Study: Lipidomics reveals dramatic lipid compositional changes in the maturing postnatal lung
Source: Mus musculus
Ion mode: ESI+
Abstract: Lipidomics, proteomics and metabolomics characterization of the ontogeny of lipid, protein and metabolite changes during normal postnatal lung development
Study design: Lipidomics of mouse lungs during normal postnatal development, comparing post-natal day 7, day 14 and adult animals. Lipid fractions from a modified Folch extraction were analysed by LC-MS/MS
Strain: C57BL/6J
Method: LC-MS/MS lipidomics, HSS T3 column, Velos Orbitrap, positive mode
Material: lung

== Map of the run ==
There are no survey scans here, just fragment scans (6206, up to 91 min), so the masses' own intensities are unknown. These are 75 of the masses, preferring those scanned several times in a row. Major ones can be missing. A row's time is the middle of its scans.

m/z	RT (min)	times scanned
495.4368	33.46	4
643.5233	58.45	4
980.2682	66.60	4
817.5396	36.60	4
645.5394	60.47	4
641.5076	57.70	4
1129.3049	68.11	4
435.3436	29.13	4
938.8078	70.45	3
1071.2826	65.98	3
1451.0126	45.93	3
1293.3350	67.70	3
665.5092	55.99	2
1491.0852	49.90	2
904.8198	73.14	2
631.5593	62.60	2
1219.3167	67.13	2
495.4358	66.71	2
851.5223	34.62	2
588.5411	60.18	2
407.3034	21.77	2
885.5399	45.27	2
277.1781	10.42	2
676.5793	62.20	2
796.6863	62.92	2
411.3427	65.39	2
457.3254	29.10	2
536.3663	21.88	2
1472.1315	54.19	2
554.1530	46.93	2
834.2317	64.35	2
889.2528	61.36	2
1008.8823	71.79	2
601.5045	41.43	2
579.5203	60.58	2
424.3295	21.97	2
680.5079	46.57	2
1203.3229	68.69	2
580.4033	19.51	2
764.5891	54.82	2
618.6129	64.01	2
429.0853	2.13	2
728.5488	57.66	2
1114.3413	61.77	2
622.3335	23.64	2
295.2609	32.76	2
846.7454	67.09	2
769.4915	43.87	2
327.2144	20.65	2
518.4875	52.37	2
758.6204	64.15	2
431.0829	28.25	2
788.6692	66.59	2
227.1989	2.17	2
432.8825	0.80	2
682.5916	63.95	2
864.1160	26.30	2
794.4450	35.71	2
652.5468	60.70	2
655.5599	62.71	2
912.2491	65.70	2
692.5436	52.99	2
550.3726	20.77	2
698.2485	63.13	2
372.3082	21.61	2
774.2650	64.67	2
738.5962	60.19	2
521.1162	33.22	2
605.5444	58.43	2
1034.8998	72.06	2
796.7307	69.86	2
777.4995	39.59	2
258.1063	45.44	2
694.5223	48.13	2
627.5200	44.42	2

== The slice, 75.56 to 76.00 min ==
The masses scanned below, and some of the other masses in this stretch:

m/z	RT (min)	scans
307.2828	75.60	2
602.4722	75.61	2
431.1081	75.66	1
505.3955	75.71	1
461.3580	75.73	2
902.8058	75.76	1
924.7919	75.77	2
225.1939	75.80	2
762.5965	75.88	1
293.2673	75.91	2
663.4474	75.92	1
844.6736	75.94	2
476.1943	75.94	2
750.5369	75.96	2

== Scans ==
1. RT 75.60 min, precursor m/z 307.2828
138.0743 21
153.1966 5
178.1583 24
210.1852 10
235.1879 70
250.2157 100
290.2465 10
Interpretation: Ion formula C18H35N4+; adduct and structure open. A better scan would help confirm this.

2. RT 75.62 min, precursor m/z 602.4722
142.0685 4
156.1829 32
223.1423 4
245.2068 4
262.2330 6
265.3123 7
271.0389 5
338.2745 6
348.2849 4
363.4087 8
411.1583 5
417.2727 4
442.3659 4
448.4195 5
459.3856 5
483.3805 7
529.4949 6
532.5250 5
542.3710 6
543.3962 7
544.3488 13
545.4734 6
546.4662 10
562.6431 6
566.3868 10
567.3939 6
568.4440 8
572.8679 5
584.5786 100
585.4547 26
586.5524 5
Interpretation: Best ion formula, uncertain: C37H64NO5+. A better scan would help confirm this.

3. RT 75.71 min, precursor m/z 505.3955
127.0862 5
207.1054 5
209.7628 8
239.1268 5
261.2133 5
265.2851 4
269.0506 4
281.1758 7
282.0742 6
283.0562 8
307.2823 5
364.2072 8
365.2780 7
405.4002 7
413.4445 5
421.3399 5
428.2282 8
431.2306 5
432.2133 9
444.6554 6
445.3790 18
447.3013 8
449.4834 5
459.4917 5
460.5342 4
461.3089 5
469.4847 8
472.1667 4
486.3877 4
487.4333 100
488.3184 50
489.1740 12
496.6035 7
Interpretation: Best ion formula, uncertain: C30H53N2O4+. A better scan would help confirm this. Much of the strong signal is not assigned to this ion.

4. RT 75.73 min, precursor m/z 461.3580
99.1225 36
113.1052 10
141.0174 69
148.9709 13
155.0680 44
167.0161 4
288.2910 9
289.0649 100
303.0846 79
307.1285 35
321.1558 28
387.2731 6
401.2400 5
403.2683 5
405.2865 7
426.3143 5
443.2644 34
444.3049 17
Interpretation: Ion formula C29H49O4+; adduct and structure open. A better scan would help confirm this. Much of the strong signal is not assigned to this ion.

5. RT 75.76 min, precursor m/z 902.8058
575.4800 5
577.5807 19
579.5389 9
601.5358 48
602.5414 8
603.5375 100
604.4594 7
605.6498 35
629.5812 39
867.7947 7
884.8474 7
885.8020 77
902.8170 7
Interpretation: Best ion formula, uncertain: C57H108NO6+. Class: Glycerolipids.
Peak formulas, by exact mass: m/z 902.8170 C57H108NO6+ precursor | m/z 629.5812 C42H77O3+ | m/z 601.5358 C36H73O6+

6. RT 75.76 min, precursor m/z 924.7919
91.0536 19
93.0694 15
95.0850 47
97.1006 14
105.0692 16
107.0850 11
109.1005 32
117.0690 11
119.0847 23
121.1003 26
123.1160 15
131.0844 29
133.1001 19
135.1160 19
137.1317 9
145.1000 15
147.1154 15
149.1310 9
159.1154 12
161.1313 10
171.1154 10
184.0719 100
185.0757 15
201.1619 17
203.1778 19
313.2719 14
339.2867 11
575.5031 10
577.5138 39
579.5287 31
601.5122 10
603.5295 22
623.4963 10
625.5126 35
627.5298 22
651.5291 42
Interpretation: Level 3: TG 56:6 | C59H102O6 | [M+NH4]+.
Peak formulas, by exact mass: m/z 651.5291 C43H71O4+ | m/z 627.5298 C41H71O4+ | m/z 625.5126 C41H69O4+ | m/z 623.4963 C41H67O4+ | m/z 603.5295 C39H71O4+ | m/z 601.5122 C39H69O4+ | m/z 579.5287 C37H71O4+ | m/z 577.5138 C37H69O4+ | m/z 339.2867 C21H39O3+ | m/z 313.2719 C19H37O3+ | m/z 203.1778 C15H23+ | m/z 201.1619 C15H21+ | m/z 171.1154 C13H15+ | m/z 161.1313 C12H17+ | m/z 159.1154 C12H15+ | m/z 149.1310 C11H17+ | m/z 147.1154 C11H15+ | m/z 145.1000 C11H13+ | m/z 137.1317 C10H17+ | m/z 135.1160 C10H15+ | m/z 133.1001 C10H13+ | m/z 131.0844 C10H11+ | m/z 123.1160 C9H15+ | m/z 121.1003 C9H13+ | m/z 119.0847 C9H11+ | m/z 117.0690 C9H9+ | m/z 109.1005 C8H13+ | m/z 107.0850 C8H11+ | m/z 105.0692 C8H9+ | m/z 97.1006 C7H13+ | m/z 95.0850 C7H11+ | m/z 93.0694 C7H9+ | m/z 91.0536 C7H7+

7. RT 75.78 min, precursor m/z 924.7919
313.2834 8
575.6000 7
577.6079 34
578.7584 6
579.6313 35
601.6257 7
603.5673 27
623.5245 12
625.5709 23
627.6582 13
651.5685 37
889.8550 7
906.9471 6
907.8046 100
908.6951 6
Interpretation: Best ion formula, uncertain: C57H107NNaO6+. This ion alone may not settle the call.

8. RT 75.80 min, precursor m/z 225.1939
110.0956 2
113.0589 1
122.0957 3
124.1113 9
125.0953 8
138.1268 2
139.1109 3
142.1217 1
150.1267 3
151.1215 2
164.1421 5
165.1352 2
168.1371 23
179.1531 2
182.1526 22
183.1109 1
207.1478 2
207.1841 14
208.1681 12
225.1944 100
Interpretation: C13H25N2O+; most likely C13H24N2O as [M+H]+. No structure assigned.
Peak formulas, by exact mass: m/z 225.1944 C13H25N2O+ precursor | m/z 208.1681 C13H22NO+ (NH3 lost) | m/z 207.1841 C13H23N2+ (H2O lost) | m/z 182.1526 C11H20NO+ (C2H5N lost) | m/z 179.1531 C11H19N2+ (C2H6O lost) | m/z 168.1371 C10H18NO+ (C3H7N lost) | m/z 164.1421 C11H18N+ (C2H7NO lost) | m/z 151.1215 C9H15N2+ (C4H10O lost) | m/z 150.1267 C10H16N+ (C3H9NO lost) | m/z 142.1217 C8H16NO+ (C5H9N lost) | m/z 139.1109 C9H15O+ (C4H10N2 lost) | m/z 138.1268 C9H16N+ (C4H9NO lost) | m/z 125.0953 C8H13O+ | m/z 124.1113 C8H14N+ | m/z 122.0957 C8H12N+ | m/z 110.0956 C7H12N+

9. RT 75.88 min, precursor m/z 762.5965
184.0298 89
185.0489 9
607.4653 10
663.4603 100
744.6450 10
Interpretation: Best ion formula, uncertain: C42H85NO8P+. Much of the strong signal is not assigned to this ion.

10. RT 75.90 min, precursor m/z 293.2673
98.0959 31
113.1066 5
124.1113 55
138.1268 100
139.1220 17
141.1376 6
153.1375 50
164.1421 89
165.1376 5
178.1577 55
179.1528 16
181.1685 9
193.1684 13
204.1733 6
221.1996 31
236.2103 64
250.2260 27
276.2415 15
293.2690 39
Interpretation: C17H33N4+; most likely C17H32N4 as [M+H]+. No structure assigned.
Peak formulas, by exact mass: m/z 293.2690 C17H33N4+ precursor | m/z 276.2415 C17H30N3+ (NH3 lost) | m/z 250.2260 C15H28N3+ (C2H5N lost) | m/z 236.2103 C14H26N3+ (C3H7N lost) | m/z 221.1996 C14H25N2+ (C3H8N2 lost) | m/z 204.1733 C14H22N+ (C3H11N3 lost) | m/z 193.1684 C12H21N2+ | m/z 181.1685 C11H21N2+ | m/z 179.1528 C11H19N2+ | m/z 178.1577 C12H20N+ | m/z 165.1376 C10H17N2+ | m/z 164.1421 C11H18N+ | m/z 153.1375 C9H17N2+ | m/z 141.1376 C8H17N2+ | m/z 139.1220 C8H15N2+ | m/z 138.1268 C9H16N+ | m/z 124.1113 C8H14N+ | m/z 113.1066 C6H13N2+ | m/z 98.0959 C6H12N+

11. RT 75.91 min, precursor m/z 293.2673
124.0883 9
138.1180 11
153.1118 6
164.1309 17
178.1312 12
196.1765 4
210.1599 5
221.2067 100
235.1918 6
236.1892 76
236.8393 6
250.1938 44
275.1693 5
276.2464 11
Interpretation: Ion formula C17H33N4+; adduct and structure open. A better scan would help confirm this. Much of the strong signal is not assigned to this ion.

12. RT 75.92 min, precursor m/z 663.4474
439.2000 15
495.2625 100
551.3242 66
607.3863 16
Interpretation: Likely Tris(2,4-di-tert-butylphenyl)phosphate, CC(C)(C)c1ccc(OP(=O)(Oc2ccc(C(C)(C)C)cc2C(C)(C)C)Oc2ccc(C(C)(C)C)cc2C(C)(C)C)c(C(C)(C)C)c1 or a close isomer (C42H63O4P, [M+H]+). Class: Organic phosphoric acids and derivatives.
Peak formulas, by exact mass: m/z 607.3863 C38H56O4P+ (C4H8 lost) | m/z 551.3242 C34H48O4P+ | m/z 495.2625 C30H40O4P+ | m/z 439.2000 C26H32O4P+
Possible structures for C42H63O4P [M+H]+ (probability): Tris(2,4-di-tert-butylphenyl)phosphate, CC(C)(C)c1ccc(OP(=O)(Oc2ccc(C(C)(C)C)cc2C(C)(C)C)Oc2ccc(C(C)(C)C)cc2C(C)(C)C)c(C(C)(C)C)c1 40% | tris(3,5-ditert-butylphenyl) phosphate, CC(C)(C)c1cc(OP(=O)(Oc2cc(C(C)(C)C)cc(C(C)(C)C)c2)Oc2cc(C(C)(C)C)cc(C(C)(C)C)c2)cc(C(C)(C)C)c1 4% | other 56%

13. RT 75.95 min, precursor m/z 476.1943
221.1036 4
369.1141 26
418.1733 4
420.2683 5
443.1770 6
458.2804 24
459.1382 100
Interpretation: Likely siloxane background ion. A better scan would help confirm this.

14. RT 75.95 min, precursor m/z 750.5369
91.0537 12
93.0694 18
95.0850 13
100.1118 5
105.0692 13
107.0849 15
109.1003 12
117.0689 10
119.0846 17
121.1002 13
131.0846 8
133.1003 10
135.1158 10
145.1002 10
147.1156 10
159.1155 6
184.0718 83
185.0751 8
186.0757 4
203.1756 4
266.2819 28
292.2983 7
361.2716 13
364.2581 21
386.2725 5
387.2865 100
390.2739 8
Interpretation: Ion formula C43H77NO7P+; adduct and structure open. Class: Glycerophospholipids.
Peak formulas, by exact mass: m/z 390.2739 C20H41NO4P+ | m/z 387.2865 C25H39O3+ | m/z 364.2581 C18H39NO4P+ | m/z 361.2716 C23H37O3+ | m/z 292.2983 C20H38N+ | m/z 266.2819 C18H36N+ | m/z 184.0718 C5H15NO4P+ | m/z 159.1155 C12H15+ | m/z 147.1156 C11H15+ | m/z 145.1002 C11H13+ | m/z 135.1158 C10H15+ | m/z 133.1003 C10H13+ | m/z 131.0846 C10H11+ | m/z 121.1002 C9H13+ | m/z 119.0846 C9H11+ | m/z 117.0689 C9H9+ | m/z 109.1003 C8H13+ | m/z 107.0849 C8H11+ | m/z 105.0692 C8H9+ | m/z 100.1118 C6H14N+ | m/z 95.0850 C7H11+ | m/z 93.0694 C7H9+ | m/z 91.0537 C7H7+

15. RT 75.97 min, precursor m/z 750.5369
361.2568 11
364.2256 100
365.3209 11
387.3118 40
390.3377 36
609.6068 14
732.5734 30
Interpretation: Likely the lipid PE 38:4 (C43H78NO8P, [M+H-H2O]+).
Peak formulas, by exact mass: m/z 387.3118 C25H41NO2+• | m/z 364.2256 C24H30NO2+

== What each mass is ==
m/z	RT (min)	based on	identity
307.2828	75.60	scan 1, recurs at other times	probably C18H35N4+ (perhaps background, or a peak's tail)
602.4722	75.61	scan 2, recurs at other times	tentatively C37H64NO5+ (perhaps background, or a peak's tail)
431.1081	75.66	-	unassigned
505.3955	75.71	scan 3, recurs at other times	tentatively C30H53N2O4+ (the spectrum may be mixed) (perhaps background, or a peak's tail)
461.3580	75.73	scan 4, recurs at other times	probably C29H49O4+ (the spectrum may be mixed) (perhaps background, or a peak's tail)
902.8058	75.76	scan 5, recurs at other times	tentatively C57H108NO6+ (perhaps background, or a peak's tail)
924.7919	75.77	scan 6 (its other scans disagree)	TG 56:6, C59H102O6 [M+NH4]+
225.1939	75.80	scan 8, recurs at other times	probably C13H24N2O [M+H]+ (perhaps background, or a peak's tail)
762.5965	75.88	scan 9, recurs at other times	tentatively C42H85NO8P+ (the spectrum may be mixed) (perhaps background, or a peak's tail)
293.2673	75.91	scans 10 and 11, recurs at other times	probably C17H32N4 [M+H]+ (perhaps background, or a peak's tail)
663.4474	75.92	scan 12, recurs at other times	likely Tris(2,4-di-tert-butylphenyl)phosphate or an isomer, C42H63O4P [M+H]+, usually a lab contaminant (perhaps background, or a peak's tail)
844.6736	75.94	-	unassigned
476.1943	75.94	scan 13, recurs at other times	probably a siloxane background ion (perhaps background, or a peak's tail)
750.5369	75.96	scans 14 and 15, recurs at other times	likely PE 38:4, C43H78NO8P [M+H-H2O]+ (perhaps background, or a peak's tail)